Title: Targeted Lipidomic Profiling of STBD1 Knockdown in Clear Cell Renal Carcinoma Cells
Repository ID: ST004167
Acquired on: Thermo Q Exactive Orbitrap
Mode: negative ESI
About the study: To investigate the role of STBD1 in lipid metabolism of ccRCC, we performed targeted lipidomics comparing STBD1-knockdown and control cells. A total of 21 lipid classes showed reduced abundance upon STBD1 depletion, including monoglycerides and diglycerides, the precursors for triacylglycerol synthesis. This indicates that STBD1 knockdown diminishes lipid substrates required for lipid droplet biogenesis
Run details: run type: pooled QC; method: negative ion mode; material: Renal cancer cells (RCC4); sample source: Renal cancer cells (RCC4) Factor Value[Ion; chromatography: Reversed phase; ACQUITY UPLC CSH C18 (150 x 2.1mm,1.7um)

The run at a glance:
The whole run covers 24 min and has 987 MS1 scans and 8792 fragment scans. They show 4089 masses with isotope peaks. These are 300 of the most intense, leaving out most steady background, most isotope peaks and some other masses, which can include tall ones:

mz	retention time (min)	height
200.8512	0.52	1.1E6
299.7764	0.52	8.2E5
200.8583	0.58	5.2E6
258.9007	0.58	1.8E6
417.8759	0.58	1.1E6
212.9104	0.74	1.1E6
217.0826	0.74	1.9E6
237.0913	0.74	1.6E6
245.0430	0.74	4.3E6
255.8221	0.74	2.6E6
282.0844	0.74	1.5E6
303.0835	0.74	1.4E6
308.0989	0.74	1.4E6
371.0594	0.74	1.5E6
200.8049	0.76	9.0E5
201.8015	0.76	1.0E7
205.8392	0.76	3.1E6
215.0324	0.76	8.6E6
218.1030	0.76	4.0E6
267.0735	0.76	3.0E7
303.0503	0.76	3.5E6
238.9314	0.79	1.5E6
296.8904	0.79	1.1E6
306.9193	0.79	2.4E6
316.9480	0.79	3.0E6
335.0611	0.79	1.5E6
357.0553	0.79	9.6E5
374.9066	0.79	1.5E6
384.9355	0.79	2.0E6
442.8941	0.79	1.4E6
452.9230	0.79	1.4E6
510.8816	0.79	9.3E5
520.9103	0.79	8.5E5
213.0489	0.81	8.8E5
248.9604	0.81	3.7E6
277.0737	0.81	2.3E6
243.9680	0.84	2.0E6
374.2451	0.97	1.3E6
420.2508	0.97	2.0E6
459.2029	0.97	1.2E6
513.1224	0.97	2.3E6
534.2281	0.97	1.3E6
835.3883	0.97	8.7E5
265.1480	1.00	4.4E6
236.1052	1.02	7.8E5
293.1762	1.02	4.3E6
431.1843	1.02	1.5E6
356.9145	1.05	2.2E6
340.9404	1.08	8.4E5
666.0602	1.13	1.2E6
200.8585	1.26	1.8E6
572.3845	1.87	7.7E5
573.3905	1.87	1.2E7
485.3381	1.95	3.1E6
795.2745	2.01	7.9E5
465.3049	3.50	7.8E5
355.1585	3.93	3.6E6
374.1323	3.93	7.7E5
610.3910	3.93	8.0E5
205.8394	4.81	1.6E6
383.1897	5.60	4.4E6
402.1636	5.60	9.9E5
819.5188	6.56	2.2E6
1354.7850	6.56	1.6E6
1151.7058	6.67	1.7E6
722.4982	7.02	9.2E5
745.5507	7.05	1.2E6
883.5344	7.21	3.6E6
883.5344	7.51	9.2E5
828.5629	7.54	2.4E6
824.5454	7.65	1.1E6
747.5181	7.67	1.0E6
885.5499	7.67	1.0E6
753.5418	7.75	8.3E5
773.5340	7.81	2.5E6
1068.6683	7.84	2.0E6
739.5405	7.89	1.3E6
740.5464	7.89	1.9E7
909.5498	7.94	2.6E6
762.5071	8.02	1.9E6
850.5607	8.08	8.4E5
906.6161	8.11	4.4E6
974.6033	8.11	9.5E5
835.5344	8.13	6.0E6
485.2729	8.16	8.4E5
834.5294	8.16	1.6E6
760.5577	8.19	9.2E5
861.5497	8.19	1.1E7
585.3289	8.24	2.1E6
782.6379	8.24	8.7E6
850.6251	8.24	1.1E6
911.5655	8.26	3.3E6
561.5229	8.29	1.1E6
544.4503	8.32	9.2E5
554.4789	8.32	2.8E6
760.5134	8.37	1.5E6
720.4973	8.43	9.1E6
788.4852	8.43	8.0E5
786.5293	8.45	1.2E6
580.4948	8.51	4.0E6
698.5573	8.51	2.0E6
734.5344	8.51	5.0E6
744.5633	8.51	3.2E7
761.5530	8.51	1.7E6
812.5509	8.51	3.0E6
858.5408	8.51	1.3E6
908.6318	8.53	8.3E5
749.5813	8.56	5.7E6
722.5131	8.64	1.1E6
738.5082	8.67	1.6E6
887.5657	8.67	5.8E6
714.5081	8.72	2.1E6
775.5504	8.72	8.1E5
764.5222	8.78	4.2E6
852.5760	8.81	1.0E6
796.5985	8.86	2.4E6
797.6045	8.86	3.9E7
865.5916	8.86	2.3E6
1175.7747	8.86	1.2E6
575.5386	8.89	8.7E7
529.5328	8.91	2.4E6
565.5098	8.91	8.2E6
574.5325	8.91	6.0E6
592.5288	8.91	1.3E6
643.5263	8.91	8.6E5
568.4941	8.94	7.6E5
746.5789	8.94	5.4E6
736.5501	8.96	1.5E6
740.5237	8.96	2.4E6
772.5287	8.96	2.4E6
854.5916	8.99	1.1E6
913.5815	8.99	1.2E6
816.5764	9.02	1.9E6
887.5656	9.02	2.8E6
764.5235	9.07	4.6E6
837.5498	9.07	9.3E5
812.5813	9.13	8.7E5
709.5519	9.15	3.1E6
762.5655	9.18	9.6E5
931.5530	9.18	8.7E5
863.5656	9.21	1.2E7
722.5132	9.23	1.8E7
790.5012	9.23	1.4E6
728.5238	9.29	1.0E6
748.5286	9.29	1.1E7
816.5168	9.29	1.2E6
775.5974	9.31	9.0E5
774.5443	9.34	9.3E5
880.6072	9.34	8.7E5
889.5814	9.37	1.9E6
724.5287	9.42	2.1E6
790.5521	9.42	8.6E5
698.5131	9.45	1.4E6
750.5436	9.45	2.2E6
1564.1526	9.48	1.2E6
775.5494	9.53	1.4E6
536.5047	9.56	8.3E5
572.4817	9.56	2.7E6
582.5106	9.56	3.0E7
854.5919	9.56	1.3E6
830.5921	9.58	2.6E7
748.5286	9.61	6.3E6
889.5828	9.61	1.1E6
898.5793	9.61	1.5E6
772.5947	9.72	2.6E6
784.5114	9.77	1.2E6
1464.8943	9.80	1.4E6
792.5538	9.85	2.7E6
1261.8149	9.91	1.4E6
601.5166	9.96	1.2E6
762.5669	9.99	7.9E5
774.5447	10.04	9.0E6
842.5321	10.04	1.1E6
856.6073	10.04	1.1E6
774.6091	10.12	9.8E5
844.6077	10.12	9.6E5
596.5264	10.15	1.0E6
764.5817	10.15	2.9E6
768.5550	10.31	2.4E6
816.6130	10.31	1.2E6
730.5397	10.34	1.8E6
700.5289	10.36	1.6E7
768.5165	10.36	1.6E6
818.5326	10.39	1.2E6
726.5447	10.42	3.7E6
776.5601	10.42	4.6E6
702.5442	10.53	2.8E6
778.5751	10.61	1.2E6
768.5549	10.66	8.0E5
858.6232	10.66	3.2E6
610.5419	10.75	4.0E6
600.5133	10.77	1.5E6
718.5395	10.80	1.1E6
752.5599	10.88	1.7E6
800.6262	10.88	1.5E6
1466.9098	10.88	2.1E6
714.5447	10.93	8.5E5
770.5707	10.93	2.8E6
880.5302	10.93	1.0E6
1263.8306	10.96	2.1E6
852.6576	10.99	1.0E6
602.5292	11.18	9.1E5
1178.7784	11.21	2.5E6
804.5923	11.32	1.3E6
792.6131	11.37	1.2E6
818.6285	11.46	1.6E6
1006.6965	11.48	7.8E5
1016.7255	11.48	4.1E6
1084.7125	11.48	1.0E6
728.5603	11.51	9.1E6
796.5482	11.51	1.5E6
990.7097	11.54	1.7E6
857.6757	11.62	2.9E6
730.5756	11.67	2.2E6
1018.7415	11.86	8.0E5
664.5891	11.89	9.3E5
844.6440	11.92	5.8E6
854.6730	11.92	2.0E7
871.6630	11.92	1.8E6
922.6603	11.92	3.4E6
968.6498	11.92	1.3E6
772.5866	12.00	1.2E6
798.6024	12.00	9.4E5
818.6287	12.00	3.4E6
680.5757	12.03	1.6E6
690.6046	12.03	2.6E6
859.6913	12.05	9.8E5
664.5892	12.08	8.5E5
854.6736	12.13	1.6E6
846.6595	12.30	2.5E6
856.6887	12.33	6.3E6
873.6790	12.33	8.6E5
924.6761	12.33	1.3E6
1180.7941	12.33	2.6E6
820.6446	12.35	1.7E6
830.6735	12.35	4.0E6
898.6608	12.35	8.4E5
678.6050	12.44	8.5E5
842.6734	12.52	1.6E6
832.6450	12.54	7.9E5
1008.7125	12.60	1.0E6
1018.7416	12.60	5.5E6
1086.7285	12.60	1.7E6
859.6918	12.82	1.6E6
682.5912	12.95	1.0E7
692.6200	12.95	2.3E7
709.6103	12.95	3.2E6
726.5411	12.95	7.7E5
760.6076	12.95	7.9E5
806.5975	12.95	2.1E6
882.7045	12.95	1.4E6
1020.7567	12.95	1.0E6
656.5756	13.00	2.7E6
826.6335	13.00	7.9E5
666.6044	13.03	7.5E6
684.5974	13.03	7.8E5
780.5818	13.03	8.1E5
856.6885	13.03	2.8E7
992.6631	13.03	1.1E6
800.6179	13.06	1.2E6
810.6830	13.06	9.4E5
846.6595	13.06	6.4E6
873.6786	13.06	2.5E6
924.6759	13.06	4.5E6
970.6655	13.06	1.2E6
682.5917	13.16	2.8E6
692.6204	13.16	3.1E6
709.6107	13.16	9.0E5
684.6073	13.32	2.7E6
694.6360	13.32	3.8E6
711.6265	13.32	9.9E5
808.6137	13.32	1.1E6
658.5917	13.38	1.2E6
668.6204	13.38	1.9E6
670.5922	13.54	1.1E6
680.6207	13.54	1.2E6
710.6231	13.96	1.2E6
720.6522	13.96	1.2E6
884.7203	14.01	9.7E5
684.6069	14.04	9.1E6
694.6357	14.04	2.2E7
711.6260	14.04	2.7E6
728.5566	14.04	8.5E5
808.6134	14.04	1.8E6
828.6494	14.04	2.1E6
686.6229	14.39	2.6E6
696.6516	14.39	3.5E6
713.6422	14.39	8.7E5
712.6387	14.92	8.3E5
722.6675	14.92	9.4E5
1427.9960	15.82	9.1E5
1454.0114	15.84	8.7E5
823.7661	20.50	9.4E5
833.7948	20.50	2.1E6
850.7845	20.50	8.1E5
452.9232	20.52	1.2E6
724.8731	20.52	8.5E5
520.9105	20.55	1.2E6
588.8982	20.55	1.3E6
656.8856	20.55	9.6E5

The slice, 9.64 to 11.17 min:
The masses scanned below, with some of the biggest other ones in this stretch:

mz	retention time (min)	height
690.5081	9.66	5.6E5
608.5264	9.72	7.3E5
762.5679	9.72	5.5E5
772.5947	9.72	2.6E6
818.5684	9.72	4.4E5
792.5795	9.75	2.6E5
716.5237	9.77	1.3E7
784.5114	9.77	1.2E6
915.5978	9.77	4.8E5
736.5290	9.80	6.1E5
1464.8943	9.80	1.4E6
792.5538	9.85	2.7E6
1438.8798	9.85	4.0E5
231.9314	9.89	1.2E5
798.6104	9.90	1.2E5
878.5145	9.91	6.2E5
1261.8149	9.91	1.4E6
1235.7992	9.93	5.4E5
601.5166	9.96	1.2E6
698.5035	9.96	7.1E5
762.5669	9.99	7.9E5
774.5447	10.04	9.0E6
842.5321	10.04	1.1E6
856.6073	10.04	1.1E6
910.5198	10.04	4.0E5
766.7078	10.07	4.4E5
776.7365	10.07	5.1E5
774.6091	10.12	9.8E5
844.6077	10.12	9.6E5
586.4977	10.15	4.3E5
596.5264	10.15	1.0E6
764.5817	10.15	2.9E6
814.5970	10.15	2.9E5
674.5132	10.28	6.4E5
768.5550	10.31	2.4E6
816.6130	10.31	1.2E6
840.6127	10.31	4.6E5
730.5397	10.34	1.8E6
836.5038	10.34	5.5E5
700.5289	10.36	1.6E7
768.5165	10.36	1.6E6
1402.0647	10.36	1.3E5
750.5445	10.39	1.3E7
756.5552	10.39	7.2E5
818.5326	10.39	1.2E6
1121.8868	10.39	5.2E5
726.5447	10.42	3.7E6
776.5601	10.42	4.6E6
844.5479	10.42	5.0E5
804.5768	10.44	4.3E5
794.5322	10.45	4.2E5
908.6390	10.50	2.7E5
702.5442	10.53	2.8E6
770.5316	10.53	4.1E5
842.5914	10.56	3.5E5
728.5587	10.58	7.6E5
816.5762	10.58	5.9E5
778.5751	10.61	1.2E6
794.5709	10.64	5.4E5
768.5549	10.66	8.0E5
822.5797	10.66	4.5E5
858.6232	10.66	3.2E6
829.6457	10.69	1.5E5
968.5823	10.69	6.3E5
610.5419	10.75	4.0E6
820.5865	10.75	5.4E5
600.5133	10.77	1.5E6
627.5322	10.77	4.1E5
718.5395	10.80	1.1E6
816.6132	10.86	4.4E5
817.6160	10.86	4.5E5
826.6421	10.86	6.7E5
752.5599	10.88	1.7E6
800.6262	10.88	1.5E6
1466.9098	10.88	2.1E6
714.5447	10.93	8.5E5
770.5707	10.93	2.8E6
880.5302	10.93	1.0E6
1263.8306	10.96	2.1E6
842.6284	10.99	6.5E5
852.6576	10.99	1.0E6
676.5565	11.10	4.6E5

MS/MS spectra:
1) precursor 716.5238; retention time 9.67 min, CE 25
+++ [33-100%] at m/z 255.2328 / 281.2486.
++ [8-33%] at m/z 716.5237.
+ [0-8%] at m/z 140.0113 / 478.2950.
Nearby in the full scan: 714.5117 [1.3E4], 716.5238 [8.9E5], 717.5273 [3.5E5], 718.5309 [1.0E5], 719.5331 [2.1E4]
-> Fragments are those of a phosphatidylethanolamine. Mass fits PE 16:0_18:1, C39H76NO8P, as [M-H]-.
Assigned peaks: 716.5237 precursor; 281.2486 C18H33O2-; 255.2328 C16H31O2-

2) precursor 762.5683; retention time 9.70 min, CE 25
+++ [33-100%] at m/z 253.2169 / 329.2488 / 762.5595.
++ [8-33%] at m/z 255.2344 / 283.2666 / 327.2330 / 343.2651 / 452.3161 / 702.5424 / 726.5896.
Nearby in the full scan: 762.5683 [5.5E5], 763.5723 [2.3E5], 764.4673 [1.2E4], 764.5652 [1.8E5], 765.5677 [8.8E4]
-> Precursor loses HCl to 726.5896. No confident formula. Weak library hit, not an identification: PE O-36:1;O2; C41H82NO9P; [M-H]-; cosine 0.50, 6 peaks.

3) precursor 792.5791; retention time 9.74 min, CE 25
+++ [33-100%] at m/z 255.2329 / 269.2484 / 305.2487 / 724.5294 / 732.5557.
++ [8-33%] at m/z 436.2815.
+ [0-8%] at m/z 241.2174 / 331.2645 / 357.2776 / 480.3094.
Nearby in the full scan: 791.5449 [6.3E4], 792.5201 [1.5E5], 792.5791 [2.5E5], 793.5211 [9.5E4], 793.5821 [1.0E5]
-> Fragments are those of a phosphatidylcholine. Mass fits PC 16:0_17:0, C41H82NO8P, as [M+HCOO]-.
Assigned peaks: 732.5557 C40H79NO8P-; 724.5294 C41H75NO7P-; 480.3094 C23H47NO7P-; 331.2645 C22H35O2-; 305.2487 C20H33O2-; 269.2484 C17H33O2-; 255.2329 C16H31O2-; 241.2174 C15H29O2-

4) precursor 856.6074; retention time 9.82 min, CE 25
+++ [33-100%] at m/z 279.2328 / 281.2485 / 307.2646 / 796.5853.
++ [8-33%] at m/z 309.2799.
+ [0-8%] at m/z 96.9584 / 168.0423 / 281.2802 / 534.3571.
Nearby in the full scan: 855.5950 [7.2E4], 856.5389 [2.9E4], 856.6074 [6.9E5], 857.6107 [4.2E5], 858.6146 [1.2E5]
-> phosphatidylcholine; PC 38:3; C46H86NO8P; [M+HCOO]-. Only the total of carbons and double bonds is known.
Assigned peaks: 796.5853 C45H83NO8P-; 309.2799 C20H37O2-; 307.2646 C20H35O2-; 281.2485 C18H33O2-; 279.2328 C18H31O2-; 168.0423 C4H11NO4P-

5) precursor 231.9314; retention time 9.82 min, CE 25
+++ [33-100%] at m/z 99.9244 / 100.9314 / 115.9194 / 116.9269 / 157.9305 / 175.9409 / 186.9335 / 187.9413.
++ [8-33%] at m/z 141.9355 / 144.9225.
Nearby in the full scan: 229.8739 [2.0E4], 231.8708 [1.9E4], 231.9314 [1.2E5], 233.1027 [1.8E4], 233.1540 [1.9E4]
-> Reads as inorganic or metal-containing ion. Estimated probability 0.80.

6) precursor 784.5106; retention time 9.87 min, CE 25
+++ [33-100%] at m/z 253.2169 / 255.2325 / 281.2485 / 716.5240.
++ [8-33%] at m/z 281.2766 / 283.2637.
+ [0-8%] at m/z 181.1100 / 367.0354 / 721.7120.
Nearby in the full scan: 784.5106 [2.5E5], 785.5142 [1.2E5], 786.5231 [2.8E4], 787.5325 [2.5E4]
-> Comes out with scan 1, and the two masses fit one molecule, C39H76NO8P, as [M-H]- there and [M-H+HCOONa]- here. Probably PE 34:1, C39H76NO8P, as [M-H+HCOONa]-. Another ion of the same compound would help confirm this. Estimated probability 0.81.
Assigned peaks: 716.5240 C39H75NO8P-; 283.2637 C18H35O2-; 281.2485 C18H33O2-; 255.2325 C16H31O2-; 253.2169 C16H29O2-

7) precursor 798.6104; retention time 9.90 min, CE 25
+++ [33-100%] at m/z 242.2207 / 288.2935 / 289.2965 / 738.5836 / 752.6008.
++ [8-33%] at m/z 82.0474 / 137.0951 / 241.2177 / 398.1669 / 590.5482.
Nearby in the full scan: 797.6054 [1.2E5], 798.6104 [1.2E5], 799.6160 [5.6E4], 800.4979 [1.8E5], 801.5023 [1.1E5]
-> Ion formula probably C45H84NO10-.

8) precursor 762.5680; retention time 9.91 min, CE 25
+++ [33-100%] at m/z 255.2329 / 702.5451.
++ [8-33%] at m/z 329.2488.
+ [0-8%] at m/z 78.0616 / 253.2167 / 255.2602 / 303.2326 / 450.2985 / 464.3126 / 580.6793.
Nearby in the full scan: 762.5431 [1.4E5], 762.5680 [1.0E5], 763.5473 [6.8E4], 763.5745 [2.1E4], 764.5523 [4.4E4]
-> Composition C41H81NO9P-; not identified further. Estimated probability 0.96. Class: Glycerophospholipids.
Assigned peaks: 702.5451 C39H77NO7P-; 450.2985 C22H45NO6P-; 329.2488 C22H33O2-; 303.2326 C20H31O2-; 255.2329 C16H31O2-; 253.2167 C16H29O2-

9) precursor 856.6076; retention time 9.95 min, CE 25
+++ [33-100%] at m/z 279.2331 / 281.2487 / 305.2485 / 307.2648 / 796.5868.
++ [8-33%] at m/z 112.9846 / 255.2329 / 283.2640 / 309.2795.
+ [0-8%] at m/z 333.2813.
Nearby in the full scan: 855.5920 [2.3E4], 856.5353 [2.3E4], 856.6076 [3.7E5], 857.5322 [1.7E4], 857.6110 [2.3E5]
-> Lipid: PC 18:1_20:2 (C46H86NO8P, [M+HCOO]-).
Assigned peaks: 796.5868 C45H83NO8P-; 309.2795 C20H37O2-; 307.2648 C20H35O2-; 305.2485 C20H33O2-; 283.2640 C18H35O2-; 281.2487 C18H33O2-; 279.2331 C18H31O2-; 255.2329 C16H31O2-

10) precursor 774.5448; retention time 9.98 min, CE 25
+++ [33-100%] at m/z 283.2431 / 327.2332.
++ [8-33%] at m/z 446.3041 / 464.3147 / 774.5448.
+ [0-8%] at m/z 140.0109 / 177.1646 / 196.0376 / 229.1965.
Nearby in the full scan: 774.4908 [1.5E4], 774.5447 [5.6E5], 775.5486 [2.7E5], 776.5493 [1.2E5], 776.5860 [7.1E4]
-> C45H77NO7P-; most likely C45H78NO7P as [M-H]-. No structure assigned. Estimated probability 0.98. Class: Glycerophospholipids.
Assigned peaks: 774.5448 precursor; 464.3147 C23H47NO6P-; 446.3041 C23H45NO5P-; 327.2332 C22H31O2-; 283.2431 C21H31-; 229.1965 C17H25-; 140.0109 C2H7NO4P-

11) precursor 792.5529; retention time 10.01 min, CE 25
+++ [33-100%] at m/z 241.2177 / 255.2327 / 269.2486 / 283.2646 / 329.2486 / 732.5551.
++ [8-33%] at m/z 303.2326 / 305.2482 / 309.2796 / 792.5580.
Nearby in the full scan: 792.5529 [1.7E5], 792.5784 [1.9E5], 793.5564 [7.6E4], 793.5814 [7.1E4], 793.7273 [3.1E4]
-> C45H79NO8P-; most likely C45H80NO8P as [M-H]-. No structure assigned. Estimated probability 0.94. Class: Glycerophospholipids.
Assigned peaks: 792.5580 precursor; 329.2486 C22H33O2-; 309.2796 C20H37O2-; 305.2482 C20H33O2-; 303.2326 C20H31O2-; 283.2646 C18H35O2-; 269.2486 C17H33O2-; 255.2327 C16H31O2-; 241.2177 C15H29O2-

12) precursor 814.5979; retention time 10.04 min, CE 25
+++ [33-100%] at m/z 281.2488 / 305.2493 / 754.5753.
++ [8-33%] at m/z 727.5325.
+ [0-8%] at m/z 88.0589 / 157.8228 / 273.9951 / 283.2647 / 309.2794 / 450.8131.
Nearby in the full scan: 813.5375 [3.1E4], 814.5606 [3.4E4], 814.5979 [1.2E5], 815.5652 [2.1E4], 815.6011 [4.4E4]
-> C45H85NO9P-; most likely C44H84NO7P as [M+HCOO]-. No structure assigned. Estimated probability 0.93. Class: Glycerophospholipids.
Assigned peaks: 754.5753 C43H81NO7P-; 309.2794 C20H37O2-; 305.2493 C20H33O2-; 283.2647 C18H35O2-; 281.2488 C18H33O2-

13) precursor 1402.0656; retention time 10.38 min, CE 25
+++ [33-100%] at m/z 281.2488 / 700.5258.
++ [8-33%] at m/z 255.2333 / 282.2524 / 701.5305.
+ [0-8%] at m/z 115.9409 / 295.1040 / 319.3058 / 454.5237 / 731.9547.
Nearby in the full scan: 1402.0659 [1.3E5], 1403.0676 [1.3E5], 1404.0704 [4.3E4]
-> Probably PE O-34:2, C39H76NO7P, as [2M-H]-. Another ion of the same compound would help confirm this. Estimated probability 0.86.
Assigned peaks: 295.1040 C11H19O9-; 281.2488 C18H33O2-; 255.2333 C16H31O2-

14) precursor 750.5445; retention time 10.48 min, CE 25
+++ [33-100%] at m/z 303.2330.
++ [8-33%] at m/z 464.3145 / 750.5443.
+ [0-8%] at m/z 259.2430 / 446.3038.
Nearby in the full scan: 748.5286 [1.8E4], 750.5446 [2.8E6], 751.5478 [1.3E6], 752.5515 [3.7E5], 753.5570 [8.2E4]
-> Composition C43H77NO7P-; not identified further. Estimated probability 1.00. Class: Glycerophospholipids.
Assigned peaks: 750.5443 precursor; 464.3145 C23H47NO6P-; 446.3038 C23H45NO5P-; 303.2330 C20H31O2-; 259.2430 C19H31-

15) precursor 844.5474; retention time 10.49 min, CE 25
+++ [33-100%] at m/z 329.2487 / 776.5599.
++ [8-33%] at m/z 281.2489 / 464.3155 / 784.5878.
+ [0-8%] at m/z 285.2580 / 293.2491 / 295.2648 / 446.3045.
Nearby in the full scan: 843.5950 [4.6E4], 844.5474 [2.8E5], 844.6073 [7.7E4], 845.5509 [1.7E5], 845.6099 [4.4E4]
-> Lipid PE O-40:6 (C45H80NO7P, [M-H+HCOONa]-); chains and positions are not fixed. Another ion of the same compound would help confirm this. Estimated probability 0.90.
Assigned peaks: 776.5599 C45H79NO7P-; 329.2487 C22H33O2-; 295.2648 C19H35O2-; 293.2491 C19H33O2-; 285.2580 C21H33-; 281.2489 C18H33O2-

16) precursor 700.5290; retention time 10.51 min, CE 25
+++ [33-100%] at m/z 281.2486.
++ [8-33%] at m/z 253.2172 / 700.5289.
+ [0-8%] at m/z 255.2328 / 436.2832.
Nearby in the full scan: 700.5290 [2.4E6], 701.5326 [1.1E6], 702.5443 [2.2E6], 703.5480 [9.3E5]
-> Appears at about the same time as scan 13, and together they fit one molecule, C39H76NO7P, as [2M-H]- there and [M-H]- here. The ion is then C39H75NO7P-.
Assigned peaks: 700.5289 precursor; 436.2832 C21H43NO6P-; 281.2486 C18H33O2-; 255.2328 C16H31O2-; 253.2172 C16H29O2-

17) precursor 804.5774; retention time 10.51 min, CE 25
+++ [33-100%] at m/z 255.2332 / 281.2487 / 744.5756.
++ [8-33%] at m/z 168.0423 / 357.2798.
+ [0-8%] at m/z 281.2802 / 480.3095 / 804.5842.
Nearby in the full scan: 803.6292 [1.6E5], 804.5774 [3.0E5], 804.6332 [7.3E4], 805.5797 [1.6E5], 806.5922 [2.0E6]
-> Lipid PC 34:1 (C42H82NO8P, [M+HCOO]-); chains and positions are not fixed. Estimated probability 0.95.
Assigned peaks: 804.5842 precursor; 357.2798 C24H37O2-; 281.2487 C18H33O2-; 255.2332 C16H31O2-; 168.0423 C4H11NO4P-

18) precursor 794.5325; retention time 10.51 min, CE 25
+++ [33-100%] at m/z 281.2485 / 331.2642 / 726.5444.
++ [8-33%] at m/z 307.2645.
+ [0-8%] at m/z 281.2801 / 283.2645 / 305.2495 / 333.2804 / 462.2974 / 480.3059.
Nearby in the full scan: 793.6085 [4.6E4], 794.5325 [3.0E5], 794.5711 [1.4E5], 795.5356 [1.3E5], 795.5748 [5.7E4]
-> Lipid PE O-36:3 (C41H78NO7P, [M-H+HCOONa]-); chains and positions are not fixed. Another ion of the same compound would help confirm this. Estimated probability 0.90.
Assigned peaks: 726.5444 C41H77NO7P-; 462.2974 C21H46NNaO6P-; 333.2804 C22H37O2-; 331.2642 C22H35O2-; 307.2645 C20H35O2-; 283.2645 C18H35O2-; 281.2485 C18H33O2-

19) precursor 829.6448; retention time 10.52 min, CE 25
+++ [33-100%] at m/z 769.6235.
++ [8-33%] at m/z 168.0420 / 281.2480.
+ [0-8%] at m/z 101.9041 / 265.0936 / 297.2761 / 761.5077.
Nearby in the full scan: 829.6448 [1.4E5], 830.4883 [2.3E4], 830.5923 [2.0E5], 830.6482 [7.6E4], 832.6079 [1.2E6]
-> Fragments are those of a sphingomyelin. Mass fits SM 40:2;O2, C45H89N2O6P, as [M+HCOO]-.
Assigned peaks: 769.6235 C44H86N2O6P-; 281.2480 C18H33O2-; 168.0420 C8H8O4-•

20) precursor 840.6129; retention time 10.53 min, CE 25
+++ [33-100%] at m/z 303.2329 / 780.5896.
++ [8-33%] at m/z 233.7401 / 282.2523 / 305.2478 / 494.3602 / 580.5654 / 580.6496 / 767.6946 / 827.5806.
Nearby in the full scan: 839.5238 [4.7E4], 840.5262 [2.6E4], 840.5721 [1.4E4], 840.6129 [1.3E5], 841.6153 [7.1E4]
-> C47H87NO9P-; most likely C46H86NO7P as [M+HCOO]-. No structure assigned. Estimated probability 0.91. Class: Glycerophospholipids.
Assigned peaks: 780.5896 C45H83NO7P-; 494.3602 C25H53NO6P-; 305.2478 C20H33O2-; 303.2329 C20H31O2-

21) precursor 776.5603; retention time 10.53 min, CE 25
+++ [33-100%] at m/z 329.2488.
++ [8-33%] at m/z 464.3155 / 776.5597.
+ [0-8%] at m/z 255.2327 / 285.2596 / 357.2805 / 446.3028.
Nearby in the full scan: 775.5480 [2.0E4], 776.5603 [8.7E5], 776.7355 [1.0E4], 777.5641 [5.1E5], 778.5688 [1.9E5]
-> Appears at about the same time as scan 15, and together they fit one molecule, C45H80NO7P, as [M-H+HCOONa]- there and [M-H]- here. That would make the ion C45H79NO7P-.
Assigned peaks: 776.5597 precursor; 464.3155 C23H47NO6P-; 446.3028 C23H45NO5P-; 357.2805 C24H37O2-; 329.2488 C22H33O2-; 285.2596 C21H33-; 255.2327 C16H31O2-

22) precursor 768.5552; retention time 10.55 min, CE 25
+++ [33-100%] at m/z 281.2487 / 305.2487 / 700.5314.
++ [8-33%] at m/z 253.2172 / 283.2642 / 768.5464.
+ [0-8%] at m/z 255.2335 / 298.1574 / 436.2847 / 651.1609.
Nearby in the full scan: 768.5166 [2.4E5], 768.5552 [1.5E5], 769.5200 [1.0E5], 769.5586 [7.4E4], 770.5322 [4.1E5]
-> C43H79NO8P-; most likely C43H80NO8P as [M-H]-. No structure assigned. Estimated probability 0.93. Class: Glycerophospholipids.
Assigned peaks: 768.5464 precursor; 305.2487 C20H33O2-; 283.2642 C18H35O2-; 281.2487 C18H33O2-; 255.2335 C16H31O2-; 253.2172 C16H29O2-

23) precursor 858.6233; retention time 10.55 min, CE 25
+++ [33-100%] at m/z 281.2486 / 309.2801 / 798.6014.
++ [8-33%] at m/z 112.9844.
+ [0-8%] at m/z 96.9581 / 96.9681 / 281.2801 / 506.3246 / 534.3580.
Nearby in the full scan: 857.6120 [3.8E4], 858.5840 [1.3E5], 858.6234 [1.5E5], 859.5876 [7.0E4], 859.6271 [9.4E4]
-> Fragments are those of a phosphatidylcholine. Mass fits PC 18:1_20:1, C46H88NO8P, as [M+HCOO]-.
Assigned peaks: 798.6014 C45H85NO8P-; 309.2801 C20H37O2-; 281.2486 C18H33O2-

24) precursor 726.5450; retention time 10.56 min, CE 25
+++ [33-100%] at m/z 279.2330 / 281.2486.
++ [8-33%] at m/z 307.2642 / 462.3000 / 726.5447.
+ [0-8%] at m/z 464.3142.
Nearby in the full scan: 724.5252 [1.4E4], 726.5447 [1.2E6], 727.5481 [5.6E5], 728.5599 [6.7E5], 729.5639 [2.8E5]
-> Appears at about the same time as scan 18, and together they fit one molecule, C41H78NO7P, as [M-H+HCOONa]- there and [M-H]- here. So this ion is probably C41H77NO7P-.
Assigned peaks: 726.5447 precursor; 464.3142 C23H47NO6P-; 462.3000 C23H45NO6P-; 307.2642 C20H35O2-; 281.2486 C18H33O2-; 279.2330 C18H31O2-

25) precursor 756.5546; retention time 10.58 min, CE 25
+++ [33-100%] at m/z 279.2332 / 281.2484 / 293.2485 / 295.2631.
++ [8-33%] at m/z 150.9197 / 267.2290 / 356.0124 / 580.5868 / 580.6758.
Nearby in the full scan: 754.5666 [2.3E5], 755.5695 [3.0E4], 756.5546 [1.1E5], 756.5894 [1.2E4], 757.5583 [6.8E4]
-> C42H79NO8P-; most likely C42H80NO8P as [M-H]-. No structure assigned. Estimated probability 0.94. Class: Glycerophospholipids.
Assigned peaks: 293.2485 C19H33O2-; 281.2484 C18H33O2-; 279.2332 C18H31O2-

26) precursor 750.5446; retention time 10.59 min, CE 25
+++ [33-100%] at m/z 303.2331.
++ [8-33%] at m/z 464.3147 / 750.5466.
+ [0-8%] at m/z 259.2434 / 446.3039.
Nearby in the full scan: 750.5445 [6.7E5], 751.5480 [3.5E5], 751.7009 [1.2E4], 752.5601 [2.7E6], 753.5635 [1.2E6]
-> Composition C43H77NO7P-; not identified further. Estimated probability 1.00. Class: Glycerophospholipids.
Assigned peaks: 750.5466 precursor; 464.3147 C23H47NO6P-; 446.3039 C23H45NO5P-; 303.2331 C20H31O2-; 259.2434 C19H31-

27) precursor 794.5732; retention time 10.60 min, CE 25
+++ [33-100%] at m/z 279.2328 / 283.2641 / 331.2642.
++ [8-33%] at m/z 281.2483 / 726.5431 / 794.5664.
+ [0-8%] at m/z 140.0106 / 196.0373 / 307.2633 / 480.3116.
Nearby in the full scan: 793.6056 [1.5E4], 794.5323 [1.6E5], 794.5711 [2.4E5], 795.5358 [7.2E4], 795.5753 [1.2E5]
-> The fragments point to phosphatidylethanolamine: PE 18:0_22:4, C45H82NO8P, [M-H]-. Double-bond positions are not determined.
Assigned peaks: 794.5664 precursor; 726.5431 C41H77NO7P-; 331.2642 C22H35O2-; 307.2633 C20H35O2-; 283.2641 C18H35O2-; 281.2483 C18H33O2-; 279.2328 C18H31O2-; 196.0373 C5H11NO5P-

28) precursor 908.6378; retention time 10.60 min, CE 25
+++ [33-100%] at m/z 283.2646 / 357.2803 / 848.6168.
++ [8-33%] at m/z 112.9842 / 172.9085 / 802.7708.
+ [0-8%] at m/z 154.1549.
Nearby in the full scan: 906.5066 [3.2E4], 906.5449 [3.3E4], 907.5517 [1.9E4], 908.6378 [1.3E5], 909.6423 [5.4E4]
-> The fragments point to phosphatidylcholine: PC 18:0_24:5, C50H90NO8P, [M+HCOO]-.
Assigned peaks: 848.6168 C49H87NO8P-; 357.2803 C24H37O2-; 283.2646 C18H35O2-

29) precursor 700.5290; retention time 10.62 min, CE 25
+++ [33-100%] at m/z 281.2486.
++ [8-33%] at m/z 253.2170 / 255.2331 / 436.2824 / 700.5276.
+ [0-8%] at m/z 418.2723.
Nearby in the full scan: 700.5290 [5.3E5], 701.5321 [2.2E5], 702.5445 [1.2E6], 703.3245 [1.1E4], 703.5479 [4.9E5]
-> This mass peaks at the same time as that of scan 13, and the two masses fit one molecule, C39H76NO7P, as [2M-H]- there and [M-H]- here. That would make the ion C39H75NO7P-.
Assigned peaks: 700.5276 precursor; 436.2824 C21H43NO6P-; 281.2486 C18H33O2-; 255.2331 C16H31O2-; 253.2170 C16H29O2-

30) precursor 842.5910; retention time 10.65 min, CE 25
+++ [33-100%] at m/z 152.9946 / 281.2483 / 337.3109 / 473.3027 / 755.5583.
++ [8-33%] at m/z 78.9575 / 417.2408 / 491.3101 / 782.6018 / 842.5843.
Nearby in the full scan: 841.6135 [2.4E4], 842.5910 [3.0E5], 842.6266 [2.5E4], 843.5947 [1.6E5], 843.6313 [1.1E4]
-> Level 3: PS 18:1_22:1 | C46H86NO10P | [M-H]-.
Assigned peaks: 842.5843 precursor; 755.5583 C43H80O8P-; 473.3027 C25H46O6P-; 417.2408 C21H38O6P-; 337.3109 C22H41O2-; 281.2483 C18H33O2-

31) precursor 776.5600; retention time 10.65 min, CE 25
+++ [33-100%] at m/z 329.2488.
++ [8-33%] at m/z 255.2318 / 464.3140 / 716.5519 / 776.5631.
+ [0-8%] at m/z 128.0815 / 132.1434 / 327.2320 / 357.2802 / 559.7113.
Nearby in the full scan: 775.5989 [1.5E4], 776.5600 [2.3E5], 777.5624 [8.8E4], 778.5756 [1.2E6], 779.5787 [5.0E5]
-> Appears at about the same time as scan 15, and together they fit one molecule, C45H80NO7P, as [M-H+HCOONa]- there and [M-H]- here. That would make the ion C45H79NO7P-.
Assigned peaks: 776.5631 precursor; 464.3140 C23H47NO6P-; 357.2802 C24H37O2-; 329.2488 C22H33O2-; 327.2320 C22H31O2-

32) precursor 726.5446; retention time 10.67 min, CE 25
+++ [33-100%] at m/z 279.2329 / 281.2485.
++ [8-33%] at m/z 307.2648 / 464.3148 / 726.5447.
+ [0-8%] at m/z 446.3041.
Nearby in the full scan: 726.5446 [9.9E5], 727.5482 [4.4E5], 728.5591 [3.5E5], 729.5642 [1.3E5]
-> Appears at about the same time as scan 18, and the two masses fit one molecule, C41H78NO7P, as [M-H+HCOONa]- there and [M-H]- here. That would make the ion C41H77NO7P-.
Assigned peaks: 726.5447 precursor; 464.3148 C23H47NO6P-; 307.2648 C20H35O2-; 281.2485 C18H33O2-; 279.2329 C18H31O2-

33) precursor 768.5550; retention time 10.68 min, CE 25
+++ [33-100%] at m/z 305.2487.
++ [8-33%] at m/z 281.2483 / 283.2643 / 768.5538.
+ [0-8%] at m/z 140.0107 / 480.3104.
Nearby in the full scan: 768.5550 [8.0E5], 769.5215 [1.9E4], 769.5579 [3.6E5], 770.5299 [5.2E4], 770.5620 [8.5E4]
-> Fragments are those of a phosphatidylethanolamine. Mass fits PE 18:0_20:3, C43H80NO8P, as [M-H]-.
Assigned peaks: 768.5538 precursor; 480.3104 C23H47NO7P-; 305.2487 C20H33O2-; 283.2643 C18H35O2-; 281.2483 C18H33O2-

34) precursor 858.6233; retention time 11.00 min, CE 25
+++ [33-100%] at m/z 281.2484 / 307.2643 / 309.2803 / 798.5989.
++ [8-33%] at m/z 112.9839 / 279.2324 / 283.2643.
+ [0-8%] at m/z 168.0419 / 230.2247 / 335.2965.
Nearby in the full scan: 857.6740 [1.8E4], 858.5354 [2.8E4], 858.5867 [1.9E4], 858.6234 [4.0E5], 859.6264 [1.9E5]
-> Lipid: PC 18:1_20:1 (C46H88NO8P, [M+HCOO]-).
Assigned peaks: 309.2803 C20H37O2-; 307.2643 C20H35O2-; 283.2643 C18H35O2-; 281.2484 C18H33O2-; 279.2324 C18H31O2-

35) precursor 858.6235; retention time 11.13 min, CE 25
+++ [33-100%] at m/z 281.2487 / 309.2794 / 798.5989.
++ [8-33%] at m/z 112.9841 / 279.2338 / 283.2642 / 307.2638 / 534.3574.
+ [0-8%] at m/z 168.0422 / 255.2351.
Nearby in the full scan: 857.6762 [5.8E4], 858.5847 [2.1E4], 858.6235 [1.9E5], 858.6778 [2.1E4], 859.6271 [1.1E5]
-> PC 38:2, C46H88NO8P, [M+HCOO]-; phosphatidylcholine by its class-specific fragments.
Assigned peaks: 534.3574 C27H53NO7P-; 309.2794 C20H37O2-; 307.2638 C20H35O2-; 283.2642 C18H35O2-; 281.2487 C18H33O2-; 279.2338 C18H31O2-; 168.0422 C4H11NO4P-

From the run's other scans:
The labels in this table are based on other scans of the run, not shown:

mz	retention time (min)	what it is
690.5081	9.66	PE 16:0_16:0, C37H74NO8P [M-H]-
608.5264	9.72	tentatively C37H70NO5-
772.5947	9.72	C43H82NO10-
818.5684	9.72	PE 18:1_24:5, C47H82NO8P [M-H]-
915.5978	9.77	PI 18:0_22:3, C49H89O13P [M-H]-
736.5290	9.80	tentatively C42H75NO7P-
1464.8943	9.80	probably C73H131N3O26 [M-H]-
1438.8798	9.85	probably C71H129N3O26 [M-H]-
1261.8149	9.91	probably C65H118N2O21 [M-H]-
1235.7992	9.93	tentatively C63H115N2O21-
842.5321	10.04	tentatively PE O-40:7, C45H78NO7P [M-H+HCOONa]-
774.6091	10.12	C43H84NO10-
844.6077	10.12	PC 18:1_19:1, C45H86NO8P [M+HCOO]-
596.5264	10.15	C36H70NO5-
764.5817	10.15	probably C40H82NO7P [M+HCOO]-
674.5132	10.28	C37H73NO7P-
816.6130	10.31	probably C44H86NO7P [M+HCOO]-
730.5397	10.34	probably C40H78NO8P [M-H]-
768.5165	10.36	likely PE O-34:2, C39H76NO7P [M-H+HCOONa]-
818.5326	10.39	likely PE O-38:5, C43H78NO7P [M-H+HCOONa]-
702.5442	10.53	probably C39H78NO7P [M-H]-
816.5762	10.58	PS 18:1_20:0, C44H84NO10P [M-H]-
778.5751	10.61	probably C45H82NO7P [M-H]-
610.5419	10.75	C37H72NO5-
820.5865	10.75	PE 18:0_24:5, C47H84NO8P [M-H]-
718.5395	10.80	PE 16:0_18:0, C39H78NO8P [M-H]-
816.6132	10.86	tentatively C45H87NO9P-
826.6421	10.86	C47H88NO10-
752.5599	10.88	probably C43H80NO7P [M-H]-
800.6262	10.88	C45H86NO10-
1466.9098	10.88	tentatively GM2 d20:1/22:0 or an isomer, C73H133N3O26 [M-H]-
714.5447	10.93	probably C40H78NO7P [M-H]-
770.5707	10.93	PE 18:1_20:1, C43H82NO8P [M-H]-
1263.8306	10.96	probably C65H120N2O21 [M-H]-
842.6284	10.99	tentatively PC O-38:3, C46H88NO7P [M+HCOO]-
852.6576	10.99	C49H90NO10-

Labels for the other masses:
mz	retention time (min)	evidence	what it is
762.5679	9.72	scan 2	unknown
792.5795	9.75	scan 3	PC 16:0_17:0, C41H82NO8P [M+HCOO]-
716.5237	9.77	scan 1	PE 16:0_18:1, C39H76NO8P [M-H]-
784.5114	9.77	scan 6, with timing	probably [M-H+HCOONa]- of the molecule that gives 716.5237 (PE 16:0_18:1)
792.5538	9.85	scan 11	probably C45H80NO8P [M-H]-
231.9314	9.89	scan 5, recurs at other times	probably an inorganic or metal-containing ion (perhaps background, or a peak's tail)
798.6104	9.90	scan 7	tentatively C45H84NO10-
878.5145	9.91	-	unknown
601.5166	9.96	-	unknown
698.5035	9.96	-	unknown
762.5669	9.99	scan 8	C41H81NO9P-
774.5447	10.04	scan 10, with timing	probably [M-H]- of the molecule that gives 842.5321 (tentatively PE O-40:7)
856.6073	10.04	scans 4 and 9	PC 38:3, C46H86NO8P [M+HCOO]-
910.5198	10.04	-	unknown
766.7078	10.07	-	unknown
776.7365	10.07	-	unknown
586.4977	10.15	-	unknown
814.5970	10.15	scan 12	probably C44H84NO7P [M+HCOO]-
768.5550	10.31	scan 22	probably C43H80NO8P [M-H]-
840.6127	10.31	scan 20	probably C46H86NO7P [M+HCOO]-
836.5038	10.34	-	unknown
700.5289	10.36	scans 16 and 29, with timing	probably [M-H]- of the molecule that gives 768.5165 (likely PE O-34:2)
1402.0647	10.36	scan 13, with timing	probably [2M-H]- of the molecule that gives 768.5165 (likely PE O-34:2)
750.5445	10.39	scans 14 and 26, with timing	probably [M-H]- of the molecule that gives 818.5326 (likely PE O-38:5)
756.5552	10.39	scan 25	probably C42H80NO8P [M-H]-
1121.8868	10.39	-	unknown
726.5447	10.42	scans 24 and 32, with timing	probably [M-H]- of the molecule that gives 794.5322 (likely PE O-36:3)
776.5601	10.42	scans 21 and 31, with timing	probably [M-H]- of the molecule that gives 844.5479 (likely PE O-40:6)
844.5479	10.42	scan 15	likely PE O-40:6, C45H80NO7P [M-H+HCOONa]-
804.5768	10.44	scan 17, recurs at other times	PC 34:1, C42H82NO8P [M+HCOO]- (perhaps background, or a peak's tail)
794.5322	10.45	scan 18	likely PE O-36:3, C41H78NO7P [M-H+HCOONa]-
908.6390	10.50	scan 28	PC 18:0_24:5, C50H90NO8P [M+HCOO]-
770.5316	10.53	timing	probably [M-H+HCOONa]- of the molecule that gives 702.5442 (C39H78NO7P)
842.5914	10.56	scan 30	PS 18:1_22:1, C46H86NO10P [M-H]-
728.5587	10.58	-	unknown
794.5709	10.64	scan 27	PE 18:0_22:4, C45H82NO8P [M-H]-
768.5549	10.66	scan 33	PE 18:0_20:3, C43H80NO8P [M-H]-
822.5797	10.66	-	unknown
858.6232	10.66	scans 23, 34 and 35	PC 18:1_20:1, C46H88NO8P [M+HCOO]-
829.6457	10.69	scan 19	SM 40:2;O2, C45H89N2O6P [M+HCOO]-
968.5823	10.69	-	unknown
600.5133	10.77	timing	probably [M+Cl]- of the molecule that gives 610.5419 (C36H71NO3)
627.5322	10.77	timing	probably [M+NO3]- of the molecule that gives 610.5419 (C36H71NO3)
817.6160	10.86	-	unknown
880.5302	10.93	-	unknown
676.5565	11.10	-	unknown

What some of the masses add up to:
- At 9.77 min, 2 masses probably come from one molecule, PE 16:0_18:1 (C39H76NO8P): 716.5237 [M-H]- and 784.5114 [M-H+HCOONa]-.
- At 10.04 min, 2 masses probably come from one molecule, tentatively PE O-40:7 (C45H78NO7P): 842.5321 [M-H+HCOONa]- and 774.5447 [M-H]-.
- At 10.36 min, 3 masses probably come from one molecule, likely PE O-34:2 (C39H76NO7P): 768.5165 [M-H+HCOONa]-, 700.5289 [M-H]- and 1402.0647 [2M-H]-.
- At 10.39 min, 2 masses probably come from one molecule, likely PE O-38:5 (C43H78NO7P): 818.5326 [M-H+HCOONa]- and 750.5445 [M-H]-.
- At 10.42 min, 2 masses probably come from one molecule, likely PE O-40:6 (C45H80NO7P): 844.5479 [M-H+HCOONa]- and 776.5601 [M-H]-.
- At 10.45 min, 2 masses probably come from one molecule, likely PE O-36:3 (C41H78NO7P): 794.5322 [M-H+HCOONa]- and 726.5447 [M-H]-.
- At 10.53 min, 2 masses probably come from one molecule, C39H78NO7P: 702.5442 [M-H]- and 770.5316 [M-H+HCOONa]-.
- At 10.75 min, 3 masses probably come from one molecule, C36H71NO3: 610.5419 [M+HCOO]-, 600.5133 [M+Cl]- and 627.5322 [M+NO3]-.